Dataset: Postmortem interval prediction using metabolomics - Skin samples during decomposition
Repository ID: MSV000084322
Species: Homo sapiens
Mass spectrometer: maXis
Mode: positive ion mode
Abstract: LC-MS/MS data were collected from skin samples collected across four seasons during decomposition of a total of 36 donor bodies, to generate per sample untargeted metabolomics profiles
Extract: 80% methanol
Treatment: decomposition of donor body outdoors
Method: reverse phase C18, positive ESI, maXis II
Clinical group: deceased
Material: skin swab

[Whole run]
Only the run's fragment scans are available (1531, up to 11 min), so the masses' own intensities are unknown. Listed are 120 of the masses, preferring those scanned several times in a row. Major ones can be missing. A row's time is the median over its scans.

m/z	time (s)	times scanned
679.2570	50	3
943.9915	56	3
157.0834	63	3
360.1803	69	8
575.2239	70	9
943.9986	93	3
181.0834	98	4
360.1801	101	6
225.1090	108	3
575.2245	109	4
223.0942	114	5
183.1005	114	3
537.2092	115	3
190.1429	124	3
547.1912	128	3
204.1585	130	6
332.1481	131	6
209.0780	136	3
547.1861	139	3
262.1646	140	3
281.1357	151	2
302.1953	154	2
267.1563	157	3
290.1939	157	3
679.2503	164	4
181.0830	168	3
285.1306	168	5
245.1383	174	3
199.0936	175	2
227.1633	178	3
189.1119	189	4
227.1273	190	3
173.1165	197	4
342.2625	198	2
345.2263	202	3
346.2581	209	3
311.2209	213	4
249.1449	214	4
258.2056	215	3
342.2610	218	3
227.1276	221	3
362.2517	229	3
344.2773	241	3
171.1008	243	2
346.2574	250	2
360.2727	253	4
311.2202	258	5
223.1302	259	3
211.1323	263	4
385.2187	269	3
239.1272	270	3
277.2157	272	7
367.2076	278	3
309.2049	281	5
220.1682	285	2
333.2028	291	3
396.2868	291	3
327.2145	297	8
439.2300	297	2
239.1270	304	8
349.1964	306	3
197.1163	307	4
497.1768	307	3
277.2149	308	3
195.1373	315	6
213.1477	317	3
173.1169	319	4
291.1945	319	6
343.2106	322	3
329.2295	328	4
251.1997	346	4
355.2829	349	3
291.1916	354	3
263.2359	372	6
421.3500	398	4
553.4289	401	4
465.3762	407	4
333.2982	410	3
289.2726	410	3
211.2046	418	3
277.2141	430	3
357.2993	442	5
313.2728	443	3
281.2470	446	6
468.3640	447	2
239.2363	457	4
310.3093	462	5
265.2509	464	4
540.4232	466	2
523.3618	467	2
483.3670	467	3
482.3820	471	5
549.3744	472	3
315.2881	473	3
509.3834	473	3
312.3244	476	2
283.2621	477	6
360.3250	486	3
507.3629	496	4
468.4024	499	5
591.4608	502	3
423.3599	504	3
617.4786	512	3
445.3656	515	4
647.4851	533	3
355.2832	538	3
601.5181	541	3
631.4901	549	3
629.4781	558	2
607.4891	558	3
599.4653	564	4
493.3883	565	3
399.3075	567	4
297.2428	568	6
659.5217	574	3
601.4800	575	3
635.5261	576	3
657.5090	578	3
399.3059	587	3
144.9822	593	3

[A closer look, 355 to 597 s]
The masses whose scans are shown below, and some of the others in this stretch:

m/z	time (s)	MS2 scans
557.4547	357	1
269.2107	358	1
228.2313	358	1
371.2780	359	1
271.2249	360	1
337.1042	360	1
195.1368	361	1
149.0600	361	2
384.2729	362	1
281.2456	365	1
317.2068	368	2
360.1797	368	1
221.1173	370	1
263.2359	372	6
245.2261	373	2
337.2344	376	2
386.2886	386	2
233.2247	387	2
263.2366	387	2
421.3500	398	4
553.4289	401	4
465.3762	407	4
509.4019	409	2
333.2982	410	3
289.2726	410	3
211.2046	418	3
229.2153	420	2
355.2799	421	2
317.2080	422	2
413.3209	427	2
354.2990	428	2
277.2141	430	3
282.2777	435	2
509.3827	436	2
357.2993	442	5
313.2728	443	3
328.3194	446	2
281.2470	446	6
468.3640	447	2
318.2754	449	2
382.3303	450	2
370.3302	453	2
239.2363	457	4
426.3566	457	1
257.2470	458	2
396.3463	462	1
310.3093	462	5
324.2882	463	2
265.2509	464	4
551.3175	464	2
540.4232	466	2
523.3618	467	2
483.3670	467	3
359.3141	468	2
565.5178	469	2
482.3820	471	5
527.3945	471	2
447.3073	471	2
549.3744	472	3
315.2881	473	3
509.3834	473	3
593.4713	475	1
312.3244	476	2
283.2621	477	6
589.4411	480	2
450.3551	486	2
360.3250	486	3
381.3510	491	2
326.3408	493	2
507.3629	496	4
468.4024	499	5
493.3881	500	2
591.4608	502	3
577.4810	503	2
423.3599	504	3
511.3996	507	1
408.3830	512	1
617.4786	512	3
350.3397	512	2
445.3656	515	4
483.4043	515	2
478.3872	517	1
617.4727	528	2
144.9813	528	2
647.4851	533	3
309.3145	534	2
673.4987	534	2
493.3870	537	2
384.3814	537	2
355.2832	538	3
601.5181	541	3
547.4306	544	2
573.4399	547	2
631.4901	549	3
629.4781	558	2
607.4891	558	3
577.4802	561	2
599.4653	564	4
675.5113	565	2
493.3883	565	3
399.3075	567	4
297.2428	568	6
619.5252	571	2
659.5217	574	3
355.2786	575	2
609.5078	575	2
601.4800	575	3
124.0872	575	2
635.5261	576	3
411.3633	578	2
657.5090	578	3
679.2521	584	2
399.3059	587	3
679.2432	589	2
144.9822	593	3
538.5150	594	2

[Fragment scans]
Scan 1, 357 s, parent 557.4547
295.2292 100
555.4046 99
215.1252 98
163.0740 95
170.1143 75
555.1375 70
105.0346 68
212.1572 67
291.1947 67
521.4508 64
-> Best ion formula, uncertain: C36H61O4+. A better scan would help confirm this. Some main peaks are unassigned, so the spectrum may be mixed.

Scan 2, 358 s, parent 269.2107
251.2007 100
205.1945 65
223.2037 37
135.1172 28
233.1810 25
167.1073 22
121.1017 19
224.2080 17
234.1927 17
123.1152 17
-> Ion formula C16H29O3+; adduct and structure open.
Peak assignments: 121.1017 C9H13+ (C7H16O3 lost); 123.1152 C9H15+ (C7H14O3 lost); 135.1172 C10H15+ (C6H14O3 lost); 167.1073 C10H15O2+ (C6H14O lost); 205.1945 C15H25+ (CH2O2 + H2O lost); 223.2037 C15H27O+ (CH2O2 lost); 251.2007 C16H27O2+ (H2O lost)

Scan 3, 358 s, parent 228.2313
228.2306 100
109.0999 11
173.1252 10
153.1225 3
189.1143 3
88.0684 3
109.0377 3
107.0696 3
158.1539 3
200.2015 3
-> Mass differences fit C2H4 to 200.2015.

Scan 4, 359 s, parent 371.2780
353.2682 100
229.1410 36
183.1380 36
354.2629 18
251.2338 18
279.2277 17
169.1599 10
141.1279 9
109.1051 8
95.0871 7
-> Best ion formula, uncertain: C21H39O5+.
Peak assignments: 95.0871 C7H11+; 141.1279 C9H17O+; 169.1599 C11H21O+; 183.1380 C11H19O2+ (C10H20O3 lost); 353.2682 C21H37O4+ (H2O lost)

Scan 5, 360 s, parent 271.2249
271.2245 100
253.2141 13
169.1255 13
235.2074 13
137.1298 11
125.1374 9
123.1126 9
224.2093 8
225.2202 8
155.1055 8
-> Best ion formula, uncertain: C16H31O3+.

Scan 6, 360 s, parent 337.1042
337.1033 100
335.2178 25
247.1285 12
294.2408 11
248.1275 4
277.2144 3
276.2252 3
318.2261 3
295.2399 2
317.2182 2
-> Best ion formula, uncertain: C18H18NaO5+. This ion alone may not settle the call.

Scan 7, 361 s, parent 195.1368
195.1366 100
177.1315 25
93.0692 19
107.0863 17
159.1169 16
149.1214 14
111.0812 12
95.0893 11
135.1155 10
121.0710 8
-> Ion formula C12H19O2+; adduct and structure open.

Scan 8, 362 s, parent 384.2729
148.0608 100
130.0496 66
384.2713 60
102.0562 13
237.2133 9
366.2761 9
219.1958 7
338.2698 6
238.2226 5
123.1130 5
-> Likely formula C21H37NO5 ([M+H]+, ion C21H38NO5+). Likely class: Carboxylic acids and derivatives.
Peak assignments: 102.0562 C4H8NO2+; 130.0496 C5H8NO3+; 148.0608 C5H10NO4+; 219.1958 C12H27O3+ (C9H11NO2 lost); 338.2698 C20H36NO3+ (CH2O2 lost); 384.2713 C21H38NO5+ (precursor)

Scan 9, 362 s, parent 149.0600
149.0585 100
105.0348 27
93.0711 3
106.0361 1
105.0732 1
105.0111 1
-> Likely formula C9H8O2 ([M+H]+, ion C9H9O2+).
Structure candidates for C9H8O2 [M+H]+, most likely first: Cinnamic acid, O=C(O)C=Cc1ccccc1 (0.32); Vinyl benzoate, C=COC(=O)c1ccccc1 (0.08); not listed (0.60)
Peak assignments: 93.0711 C7H9+ (C2O2 lost); 105.0348 C7H5O+ (C2H4O lost); 149.0585 C9H9O2+ (precursor)

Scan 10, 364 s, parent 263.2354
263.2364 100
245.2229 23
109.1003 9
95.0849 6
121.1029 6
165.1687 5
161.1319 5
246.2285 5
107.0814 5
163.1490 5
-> Ion formula C18H31O+; adduct and structure open.

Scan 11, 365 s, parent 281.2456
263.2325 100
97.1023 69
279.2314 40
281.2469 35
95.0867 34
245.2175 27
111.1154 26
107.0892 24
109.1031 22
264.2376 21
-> Ion formula C18H33O2+; adduct and structure open.

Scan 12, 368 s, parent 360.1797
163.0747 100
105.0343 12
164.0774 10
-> Tentatively Di(propylene glycol) dibenzoate, CC(COCC(C)OC(=O)c1ccccc1)OC(=O)c1ccccc1 (C20H22O5, [M+NH4]+). Likely class: Benzene and substituted derivatives.
Structure candidates for C20H22O5 [M+NH4]+, most likely first: Di(propylene glycol) dibenzoate, CC(COCC(C)OC(=O)c1ccccc1)OC(=O)c1ccccc1 (0.63); 2-(2-benzoyloxypropoxy)propyl benzoate, CC(COC(=O)c1ccccc1)OCC(C)OC(=O)c1ccccc1 (0.14); 2-(1-benzoyloxypropan-2-yloxy)propyl benzoate, CC(COC(=O)c1ccccc1)OC(C)COC(=O)c1ccccc1 (0.06); 3-(3-benzoyloxypropoxy)propyl benzoate, O=C(OCCCOCCCOC(=O)c1ccccc1)c1ccccc1 (0.04); not listed (0.13)
Peak assignments: 105.0343 C7H5O+; 163.0747 C10H11O2+ (C10H15NO3 lost)

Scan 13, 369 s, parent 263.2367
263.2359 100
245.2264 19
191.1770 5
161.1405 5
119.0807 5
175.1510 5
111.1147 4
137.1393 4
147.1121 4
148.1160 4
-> Ion formula C18H31O+; adduct and structure open.

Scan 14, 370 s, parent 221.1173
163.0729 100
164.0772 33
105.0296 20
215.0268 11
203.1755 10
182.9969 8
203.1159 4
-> Ion formula C13H17O3+; adduct and structure open. A better scan would help confirm this. Some main peaks are unassigned, so the spectrum may be mixed.

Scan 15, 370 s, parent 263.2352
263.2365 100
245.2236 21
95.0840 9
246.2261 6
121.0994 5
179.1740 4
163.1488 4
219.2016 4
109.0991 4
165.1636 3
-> Best ion formula, uncertain: C18H31O+.

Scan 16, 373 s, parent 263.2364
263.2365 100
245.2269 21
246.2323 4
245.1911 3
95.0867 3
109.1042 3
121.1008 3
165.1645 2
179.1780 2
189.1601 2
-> Ion formula C18H31O+; adduct and structure open.
Peak assignments: 95.0867 C7H11+ (C11H20O lost); 121.1008 C9H13+ (C9H18O lost); 165.1645 C12H21+ (C6H10O lost); 179.1780 C13H23+ (C5H8O lost); 245.2269 C18H29+ (H2O lost); 263.2365 C18H31O+ (precursor)

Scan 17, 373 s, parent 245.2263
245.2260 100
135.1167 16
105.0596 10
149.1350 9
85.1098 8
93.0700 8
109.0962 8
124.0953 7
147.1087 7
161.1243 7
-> Best ion formula, uncertain: C18H29+. This ion alone may not settle the call.

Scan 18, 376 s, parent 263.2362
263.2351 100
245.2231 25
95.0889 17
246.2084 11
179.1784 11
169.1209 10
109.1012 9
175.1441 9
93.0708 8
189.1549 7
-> Best ion formula, uncertain: C18H31O+.

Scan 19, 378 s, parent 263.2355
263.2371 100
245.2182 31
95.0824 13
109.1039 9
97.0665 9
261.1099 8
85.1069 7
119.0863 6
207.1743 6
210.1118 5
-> Best ion formula, uncertain: C18H31O+.

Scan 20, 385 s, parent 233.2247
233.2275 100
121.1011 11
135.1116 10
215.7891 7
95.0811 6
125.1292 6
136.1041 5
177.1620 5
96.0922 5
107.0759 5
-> Ion formula C17H29+; adduct and structure open. A better scan would help confirm this.

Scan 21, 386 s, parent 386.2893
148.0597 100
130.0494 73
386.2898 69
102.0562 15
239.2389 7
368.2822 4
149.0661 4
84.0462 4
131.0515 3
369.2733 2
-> C21H39NO5, [M+H]+, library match (level 2). SMILES CCCCCCCCCCCCCCCC(=O)NC(CCC(=O)O)C(=O)O Chain isomers are possible.
Peak assignments: 84.0462 C4H6NO+; 102.0562 C4H8NO2+; 130.0494 C5H8NO3+; 148.0597 C5H10NO4+; 239.2389 C16H31O+ (C5H9NO4 lost); 386.2898 C21H40NO5+ (precursor)

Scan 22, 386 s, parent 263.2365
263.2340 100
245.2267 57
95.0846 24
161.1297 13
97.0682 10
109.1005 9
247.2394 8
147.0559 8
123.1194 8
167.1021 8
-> Ion formula C18H31O+; adduct and structure open.
Peak assignments: 95.0846 C7H11+ (C11H20O lost); 109.1005 C8H13+ (C10H18O lost); 245.2267 C18H29+ (H2O lost); 263.2340 C18H31O+ (precursor)

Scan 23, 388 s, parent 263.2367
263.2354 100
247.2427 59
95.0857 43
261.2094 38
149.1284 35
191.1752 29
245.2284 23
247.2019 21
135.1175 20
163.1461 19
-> Ion formula C18H31O+; adduct and structure open.

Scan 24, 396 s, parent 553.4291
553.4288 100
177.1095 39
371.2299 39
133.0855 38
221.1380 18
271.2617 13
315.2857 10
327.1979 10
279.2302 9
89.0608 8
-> Best ion formula, uncertain: C29H61O9+.
Structure candidates for C29H60O9 [M+H]+, most likely first: CCCCCCCCCCCCCOCCOCCOCCOCCOCCOCCOCCOCCO (0.06); CC(C)CCCCCCCCCCOCCOCCOCCOCCOCCOCCOCCOCCO (0.04); not listed (0.90)
Peak assignments: 89.0608 C4H9O2+; 133.0855 C6H13O3+; 221.1380 C10H21O5+; 271.2617 C17H35O2+; 279.2302 C18H31O2+; 327.1979 C14H31O8+; 371.2299 C16H35O9+ (C13H26 lost); 553.4288 C29H61O9+ (precursor)

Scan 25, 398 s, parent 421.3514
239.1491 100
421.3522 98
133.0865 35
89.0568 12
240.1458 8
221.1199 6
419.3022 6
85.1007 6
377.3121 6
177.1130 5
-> Likely formula C23H48O6 ([M+H]+, ion C23H49O6+).
Structure candidates for C23H48O6 [M+H]+, most likely first: 2-[2-[2-[2-(2-tridecoxyethoxy)ethoxy]ethoxy]ethoxy]ethanol, CCCCCCCCCCCCCOCCOCCOCCOCCOCCO (0.10); CCCCCCCCCC(CCC)OCCOCCOCCOCCOCCO (0.03); not listed (0.87)
Peak assignments: 85.1007 C6H13+; 239.1491 C10H23O6+ (C13H26 lost); 421.3522 C23H49O6+ (precursor)

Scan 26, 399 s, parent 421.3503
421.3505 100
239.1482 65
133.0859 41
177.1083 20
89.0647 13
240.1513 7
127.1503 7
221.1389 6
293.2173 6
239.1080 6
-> Likely formula C23H48O6 ([M+H]+, ion C23H49O6+). A better scan would help confirm this.
Peak assignments: 239.1482 C10H23O6+ (C13H26 lost); 421.3505 C23H49O6+ (precursor)

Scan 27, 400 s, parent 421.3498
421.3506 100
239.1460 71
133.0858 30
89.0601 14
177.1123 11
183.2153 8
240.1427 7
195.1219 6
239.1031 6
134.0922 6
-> Best ion formula, uncertain: C23H49O6+. A better scan would help confirm this.

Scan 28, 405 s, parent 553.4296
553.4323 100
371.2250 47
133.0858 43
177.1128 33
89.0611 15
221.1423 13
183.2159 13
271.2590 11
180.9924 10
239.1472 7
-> Best ion formula, uncertain: C29H61O9+. Likely class: Organooxygen compounds.
Structure candidates for C29H60O9 [M+H]+, most likely first: CCCCCCCCCCCCCOCCOCCOCCOCCOCCOCCOCCOCCO (0.10); CC(C)CCCCCCCCCCOCCOCCOCCOCCOCCOCCOCCOCCO (0.05); not listed (0.85)
Peak assignments: 89.0611 C4H9O2+; 133.0858 C6H13O3+; 177.1128 C8H17O4+; 239.1472 C10H23O6+; 371.2250 C16H35O9+ (C13H26 lost); 553.4323 C29H61O9+ (precursor)

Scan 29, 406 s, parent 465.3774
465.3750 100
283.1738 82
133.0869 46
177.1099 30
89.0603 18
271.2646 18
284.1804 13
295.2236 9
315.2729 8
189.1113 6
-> Likely formula C25H52O7 ([M+H]+, ion C25H53O7+).
Structure candidates for C25H52O7 [M+H]+, most likely first: CCCCCCCCCCCCCOCCOCCOCCOCCOCCOCCO (0.34); CC(C)CCCCCCCCCCOCCOCCOCCOCCOCCOCCO (0.13); not listed (0.53)
Peak assignments: 189.1113 C9H17O4+; 271.2646 C17H35O2+ (C8H18O5 lost); 283.1738 C12H27O7+ (C13H26 lost); 465.3750 C25H53O7+ (precursor)

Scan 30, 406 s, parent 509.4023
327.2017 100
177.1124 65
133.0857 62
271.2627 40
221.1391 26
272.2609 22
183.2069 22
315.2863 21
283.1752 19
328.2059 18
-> Best ion formula, uncertain: C27H57O8+. A better scan would help confirm this.
Structure candidates for C27H56O8 [M+H]+, most likely first: CCCCCCCC(CCCCC)OCCOCCOCCOCCOCCOCCOCCO (0.04); CCCCCCCCCCCCCOCCOCCOCCOCCOCCOCCOCCO (0.04); CCCCCCCCC(CCCC)OCCOCCOCCOCCOCCOCCOCCO (0.04); CC(C)CCCCCCCCCCOCCOCCOCCOCCOCCOCCOCCO (0.03); not listed (0.85)
Peak assignments: 271.2627 C17H35O2+; 283.1752 C12H27O7+; 315.2863 C19H39O3+ (C8H18O5 lost); 327.2017 C14H31O8+ (C13H26 lost)

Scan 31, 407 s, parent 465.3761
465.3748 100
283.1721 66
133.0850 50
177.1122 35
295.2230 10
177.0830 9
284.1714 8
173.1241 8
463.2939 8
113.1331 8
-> Best ion formula, uncertain: C25H53O7+.
Structure candidates for C25H52O7 [M+H]+, most likely first: CCCCCCCCCCCCCOCCOCCOCCOCCOCCOCCO (0.20); CCCCCCCCOCCOCCOCCOCCOCCOCCOCCCCC (0.05); CCCCCCCCC(CCCC)OCCOCCOCCOCCOCCOCCO (0.05); CCCCCCCOCCOCCOCCOCCOCCOCCOCCCCCC (0.05); CCCCCCCC(CCCCC)OCCOCCOCCOCCOCCOCCO (0.04); not listed (0.61)
Peak assignments: 113.1331 C8H17+; 283.1721 C12H27O7+ (C13H26 lost); 465.3748 C25H53O7+ (precursor)

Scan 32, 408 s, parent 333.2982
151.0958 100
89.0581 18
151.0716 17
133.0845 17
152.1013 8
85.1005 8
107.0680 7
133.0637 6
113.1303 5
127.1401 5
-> Likely formula C19H40O4 ([M+H]+, ion C19H41O4+). A better scan would help confirm this.
Structure candidates for C19H40O4 [M+H]+, most likely first: 2-[2-(2-tridecoxyethoxy)ethoxy]ethanol, CCCCCCCCCCCCCOCCOCCOCCO (0.35); 2-[2-(2-tridecan-6-yloxyethoxy)ethoxy]ethanol, CCCCCCCC(CCCCC)OCCOCCOCCO (0.04); 2-[2-[2-(2-pentyloctoxy)ethoxy]ethoxy]ethanol, CCCCCCC(CCCCC)COCCOCCOCCO (0.04); not listed (0.57)
Peak assignments: 85.1005 C6H13+; 151.0958 C6H15O4+ (C13H26 lost)

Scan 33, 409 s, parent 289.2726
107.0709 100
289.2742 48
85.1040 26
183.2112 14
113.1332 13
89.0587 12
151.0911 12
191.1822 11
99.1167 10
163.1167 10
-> Likely formula C17H36O3 ([M+H]+, ion C17H37O3+). A better scan would help confirm this.
Structure candidates for C17H36O3 [M+H]+, most likely first: 2-(2-tridecoxyethoxy)ethanol, CCCCCCCCCCCCCOCCOCCO (0.10); not listed (0.90)
Peak assignments: 99.1167 C7H15+ (C10H22O3 lost); 107.0709 C4H11O3+ (C13H26 lost); 113.1332 C8H17+ (C9H20O3 lost); 183.2112 C13H27+ (C4H10O3 lost); 289.2742 C17H37O3+ (precursor)

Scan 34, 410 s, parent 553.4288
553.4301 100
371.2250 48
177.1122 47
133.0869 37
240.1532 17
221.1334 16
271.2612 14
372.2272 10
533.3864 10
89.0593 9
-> Likely formula C29H60O9 ([M+H]+, ion C29H61O9+). Likely class: Organooxygen compounds.
Structure candidates for C29H60O9 [M+H]+, most likely first: CCCCCCCCCCCCCOCCOCCOCCOCCOCCOCCOCCOCCO (0.36); CC(C)CCCCCCCCCCOCCOCCOCCOCCOCCOCCOCCOCCO (0.05); not listed (0.59)
Peak assignments: 89.0593 C4H9O2+; 133.0869 C6H13O3+; 177.1122 C8H17O4+; 221.1334 C17H17+; 271.2612 C17H35O2+; 371.2250 C16H35O9+ (C13H26 lost); 553.4301 C29H61O9+ (precursor)

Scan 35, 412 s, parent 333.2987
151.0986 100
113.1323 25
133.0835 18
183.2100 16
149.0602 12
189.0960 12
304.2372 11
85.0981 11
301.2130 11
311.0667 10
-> Best ion formula, uncertain: C19H41O4+. Some main peaks are unassigned, so the spectrum may be mixed.

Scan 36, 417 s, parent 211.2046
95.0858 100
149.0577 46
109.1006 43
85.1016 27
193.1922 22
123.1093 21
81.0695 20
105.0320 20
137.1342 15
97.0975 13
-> Ion formula C14H27O+; adduct and structure open.
Peak assignments: 81.0695 C6H9+ (C8H18O lost); 85.1016 C6H13+ (C8H14O lost); 95.0858 C7H11+ (C7H16O lost); 109.1006 C8H13+ (C6H14O lost); 137.1342 C10H17+ (C4H10O lost)

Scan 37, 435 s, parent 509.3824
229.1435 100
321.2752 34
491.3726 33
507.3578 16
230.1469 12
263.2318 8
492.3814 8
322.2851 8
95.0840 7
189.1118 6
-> Likely formula C30H52O6 ([M+H]+, ion C30H53O6+). Likely class: Fatty Acyls.
Peak assignments: 95.0840 C7H11+; 189.1118 C9H17O4+; 229.1435 C12H21O4+; 491.3726 C30H51O5+ (H2O lost)

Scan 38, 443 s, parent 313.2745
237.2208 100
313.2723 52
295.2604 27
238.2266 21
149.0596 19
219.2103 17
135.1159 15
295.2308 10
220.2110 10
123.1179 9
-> Ion formula C19H37O3+; adduct and structure open.
Peak assignments: 123.1179 C9H15+ (C10H22O3 lost); 135.1159 C10H15+; 219.2103 C16H27+; 237.2208 C16H29O+ (C3H8O2 lost); 295.2604 C19H35O2+ (H2O lost); 313.2723 C19H37O3+ (precursor)

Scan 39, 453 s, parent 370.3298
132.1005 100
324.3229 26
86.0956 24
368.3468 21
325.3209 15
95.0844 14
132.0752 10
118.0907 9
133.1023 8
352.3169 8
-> Ion formula C22H44NO3+; adduct and structure open.
Peak assignments: 86.0956 C5H12N+; 95.0844 C7H11+; 132.1005 C6H14NO2+; 324.3229 C21H42NO+ (CH2O2 lost)

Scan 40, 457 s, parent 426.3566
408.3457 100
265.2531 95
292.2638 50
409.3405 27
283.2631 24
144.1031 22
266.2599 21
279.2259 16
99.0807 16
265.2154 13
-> Ion formula C25H48NO4+; adduct and structure open.
Peak assignments: 99.0807 C6H11O+; 144.1031 C7H14NO2+; 265.2154 C17H29O2+ (C8H19NO2 lost); 265.2531 C18H33O+ (C7H15NO3 lost); 283.2631 C18H35O2+ (C7H13NO2 lost); 292.2638 C19H34NO+ (C6H14O3 lost); 408.3457 C25H46NO3+ (H2O lost)

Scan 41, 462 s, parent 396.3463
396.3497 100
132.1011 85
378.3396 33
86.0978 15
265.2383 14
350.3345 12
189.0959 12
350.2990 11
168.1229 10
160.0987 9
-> Ion formula C24H46NO3+; adduct and structure open.
Peak assignments: 86.0978 C5H12N+; 132.1011 C6H14NO2+; 160.0987 C7H14NO3+; 378.3396 C24H44NO2+ (H2O lost); 396.3497 C24H46NO3+ (precursor)

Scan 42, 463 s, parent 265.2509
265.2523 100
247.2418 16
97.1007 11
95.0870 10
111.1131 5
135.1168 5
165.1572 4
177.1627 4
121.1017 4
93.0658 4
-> Ion formula C18H33O+; adduct and structure open.
Peak assignments: 95.0870 C7H11+ (C11H22O lost); 97.1007 C7H13+ (C11H20O lost); 121.1017 C9H13+ (C9H20O lost); 135.1168 C10H15+ (C8H18O lost); 177.1627 C13H21+ (C5H12O lost); 247.2418 C18H31+ (H2O lost); 265.2523 C18H33O+ (precursor)

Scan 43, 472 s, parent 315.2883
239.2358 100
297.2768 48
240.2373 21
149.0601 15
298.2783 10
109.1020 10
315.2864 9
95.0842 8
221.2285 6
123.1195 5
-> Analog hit: Ceratodictyol | CCCCCCCCCCC(O)C=CCCCOCC(O)CO | [M+H]+ | delta -15.9949 | -O. That gives C19H38O3 ([M+H]+). Most simply one oxygen fewer (a deoxy form), position undetermined. The scaffold is a hypothesis.
Peak assignments: 95.0842 C7H11+; 109.1020 C8H13+; 221.2285 C16H29+; 239.2358 C16H31O+ (C3H8O2 lost); 297.2768 C19H37O2+ (H2O lost); 315.2864 C19H39O3+ (precursor)

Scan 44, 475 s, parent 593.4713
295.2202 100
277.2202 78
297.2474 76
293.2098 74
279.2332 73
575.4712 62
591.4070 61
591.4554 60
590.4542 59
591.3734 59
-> Not annotated.

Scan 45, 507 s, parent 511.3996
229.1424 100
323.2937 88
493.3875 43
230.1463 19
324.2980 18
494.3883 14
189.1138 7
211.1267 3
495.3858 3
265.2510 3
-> Likely formula C30H54O6 ([M+H]+, ion C30H55O6+). Likely class: Fatty Acyls.
Structure candidates for C30H54O6 [M+H]+, most likely first: CCCCCCCCC=CCCCCCCCC(=O)OCC(C)OC(=O)CCCCCCCC(=O)O (in silico) (0.05); CCCCCCCCC=CCCCCCCCC(=O)OCCCOC(=O)CCCCCCCC(=O)O (in silico) (0.05); CCCCCCCCC=CCCCCCCCC(=O)OC(C)COC(=O)CCCCCCCC(=O)O (in silico) (0.04); not listed (0.86)
Peak assignments: 189.1138 C9H17O4+; 229.1424 C12H21O4+; 323.2937 C21H39O2+ (C9H16O4 lost); 493.3875 C30H53O5+ (H2O lost)

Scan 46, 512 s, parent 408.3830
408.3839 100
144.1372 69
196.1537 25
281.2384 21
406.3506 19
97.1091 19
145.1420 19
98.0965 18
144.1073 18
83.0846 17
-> Small ions: 98.0965 C6H12N+, 83.0846 C6H11+.

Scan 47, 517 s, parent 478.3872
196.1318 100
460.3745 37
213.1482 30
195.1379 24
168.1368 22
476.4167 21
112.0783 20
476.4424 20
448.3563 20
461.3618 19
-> Formula only (level 4): ion C29H52NO4+; adduct uncertain.
Peak assignments: 168.1368 C10H18NO+; 195.1379 C12H19O2+; 196.1318 C11H18NO2+; 213.1482 C12H21O3+; 460.3745 C29H50NO3+ (H2O lost); 461.3618 C29H49O4+ (NH3 lost)

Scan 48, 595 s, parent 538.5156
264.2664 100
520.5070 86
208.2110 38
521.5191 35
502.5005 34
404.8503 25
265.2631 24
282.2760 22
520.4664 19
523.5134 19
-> [M+H]+ of Cer 18:1;O2/16:0, C34H67NO3 (rule-based lipid annotation). Double-bond positions are not determined.
Peak assignments: 264.2664 C18H34N+; 502.5005 C34H64NO+ (2 H2O lost); 520.5070 C34H66NO2+ (H2O lost)

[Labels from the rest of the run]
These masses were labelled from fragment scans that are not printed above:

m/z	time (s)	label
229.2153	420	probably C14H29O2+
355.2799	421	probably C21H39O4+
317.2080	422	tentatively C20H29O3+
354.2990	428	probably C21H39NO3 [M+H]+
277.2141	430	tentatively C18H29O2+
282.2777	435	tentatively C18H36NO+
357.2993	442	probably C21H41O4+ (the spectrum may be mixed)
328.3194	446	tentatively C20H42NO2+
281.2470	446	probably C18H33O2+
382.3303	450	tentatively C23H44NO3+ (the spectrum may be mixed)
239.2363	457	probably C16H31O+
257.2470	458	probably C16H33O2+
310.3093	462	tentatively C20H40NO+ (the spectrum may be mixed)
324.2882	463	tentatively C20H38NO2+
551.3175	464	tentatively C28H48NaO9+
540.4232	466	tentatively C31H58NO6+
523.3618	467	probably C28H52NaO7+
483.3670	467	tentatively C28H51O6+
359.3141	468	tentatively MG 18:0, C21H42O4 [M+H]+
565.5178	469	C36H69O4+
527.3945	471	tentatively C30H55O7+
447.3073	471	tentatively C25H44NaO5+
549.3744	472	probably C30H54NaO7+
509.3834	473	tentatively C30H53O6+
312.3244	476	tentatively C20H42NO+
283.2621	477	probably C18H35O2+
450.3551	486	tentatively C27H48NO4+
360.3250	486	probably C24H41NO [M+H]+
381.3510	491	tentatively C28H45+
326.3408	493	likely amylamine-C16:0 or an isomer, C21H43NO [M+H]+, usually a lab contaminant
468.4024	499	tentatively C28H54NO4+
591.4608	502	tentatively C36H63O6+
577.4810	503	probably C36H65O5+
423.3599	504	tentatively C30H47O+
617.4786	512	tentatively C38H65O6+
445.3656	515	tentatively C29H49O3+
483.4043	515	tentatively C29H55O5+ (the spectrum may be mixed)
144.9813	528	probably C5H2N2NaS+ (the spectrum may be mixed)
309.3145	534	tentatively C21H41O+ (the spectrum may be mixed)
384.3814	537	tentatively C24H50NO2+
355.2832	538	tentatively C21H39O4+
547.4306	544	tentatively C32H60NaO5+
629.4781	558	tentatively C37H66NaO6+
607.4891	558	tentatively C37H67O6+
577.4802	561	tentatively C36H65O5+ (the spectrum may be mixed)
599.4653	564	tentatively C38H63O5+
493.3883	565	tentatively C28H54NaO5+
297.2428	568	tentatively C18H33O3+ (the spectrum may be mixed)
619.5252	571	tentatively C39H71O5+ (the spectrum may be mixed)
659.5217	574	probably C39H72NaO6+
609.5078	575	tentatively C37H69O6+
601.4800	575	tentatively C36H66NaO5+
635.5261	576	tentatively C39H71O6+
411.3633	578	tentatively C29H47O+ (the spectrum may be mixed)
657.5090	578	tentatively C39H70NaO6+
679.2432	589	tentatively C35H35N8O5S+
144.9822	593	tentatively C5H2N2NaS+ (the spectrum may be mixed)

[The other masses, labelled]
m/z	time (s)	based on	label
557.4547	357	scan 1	tentatively C36H61O4+ (the spectrum may be mixed)
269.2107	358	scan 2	C16H29O3+
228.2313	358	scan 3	no label
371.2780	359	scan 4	tentatively C21H39O5+
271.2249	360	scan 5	tentatively C16H31O3+
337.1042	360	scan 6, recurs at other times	tentatively C18H18NaO5+ (perhaps background, or a peak's tail)
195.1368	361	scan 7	probably C12H19O2+
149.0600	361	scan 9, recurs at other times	probably C9H8O2 [M+H]+ (perhaps background, or a peak's tail)
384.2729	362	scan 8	probably C21H37NO5 [M+H]+
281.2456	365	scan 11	probably C18H33O2+
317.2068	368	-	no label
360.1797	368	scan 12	tentatively Di(propylene glycol) dibenzoate, C20H22O5 [M+NH4]+, usually a lab contaminant
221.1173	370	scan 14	probably C13H17O3+ (the spectrum may be mixed)
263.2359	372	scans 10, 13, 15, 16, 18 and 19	probably C18H31O+
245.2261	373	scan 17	tentatively C18H29+
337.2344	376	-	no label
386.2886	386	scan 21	putatively CCCCCCCCCCCCCCCC(=O)NC(CCC(=O)O)C(=O)O or an isomer, C21H39NO5 [M+H]+
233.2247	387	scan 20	probably C17H29+
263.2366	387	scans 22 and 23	C18H31O+
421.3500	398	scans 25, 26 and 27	probably C23H48O6 [M+H]+, in a PEG-type series, so probably a contaminant
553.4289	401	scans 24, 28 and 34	probably C29H60O9 [M+H]+, in a PEG-type series, so probably a contaminant
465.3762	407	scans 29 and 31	probably C25H52O7 [M+H]+, in a PEG-type series, so probably a contaminant
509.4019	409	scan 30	tentatively C27H57O8+, in a PEG-type series, so probably a contaminant
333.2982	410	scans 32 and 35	probably C19H40O4 [M+H]+
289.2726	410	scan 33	probably C17H36O3 [M+H]+
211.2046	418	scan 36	C14H27O+
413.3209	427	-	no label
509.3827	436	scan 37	probably C30H52O6 [M+H]+
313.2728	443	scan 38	C19H37O3+
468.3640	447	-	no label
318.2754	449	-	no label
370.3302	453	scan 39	C22H44NO3+
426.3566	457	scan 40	C25H48NO4+
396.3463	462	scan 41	C24H46NO3+
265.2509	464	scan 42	C18H33O+
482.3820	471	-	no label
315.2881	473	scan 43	probably C19H38O3 [M+H]+
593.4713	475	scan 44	no label
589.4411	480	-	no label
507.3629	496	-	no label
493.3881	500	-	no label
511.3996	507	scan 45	probably C30H54O6 [M+H]+
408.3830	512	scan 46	no label
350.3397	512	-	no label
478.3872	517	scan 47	C29H52NO4+
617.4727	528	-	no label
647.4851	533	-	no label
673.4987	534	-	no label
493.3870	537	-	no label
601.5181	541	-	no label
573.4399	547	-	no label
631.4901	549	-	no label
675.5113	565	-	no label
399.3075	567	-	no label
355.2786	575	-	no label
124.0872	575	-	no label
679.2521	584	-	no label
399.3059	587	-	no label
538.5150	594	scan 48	Cer 18:1;O2/16:0, C34H67NO3 [M+H]+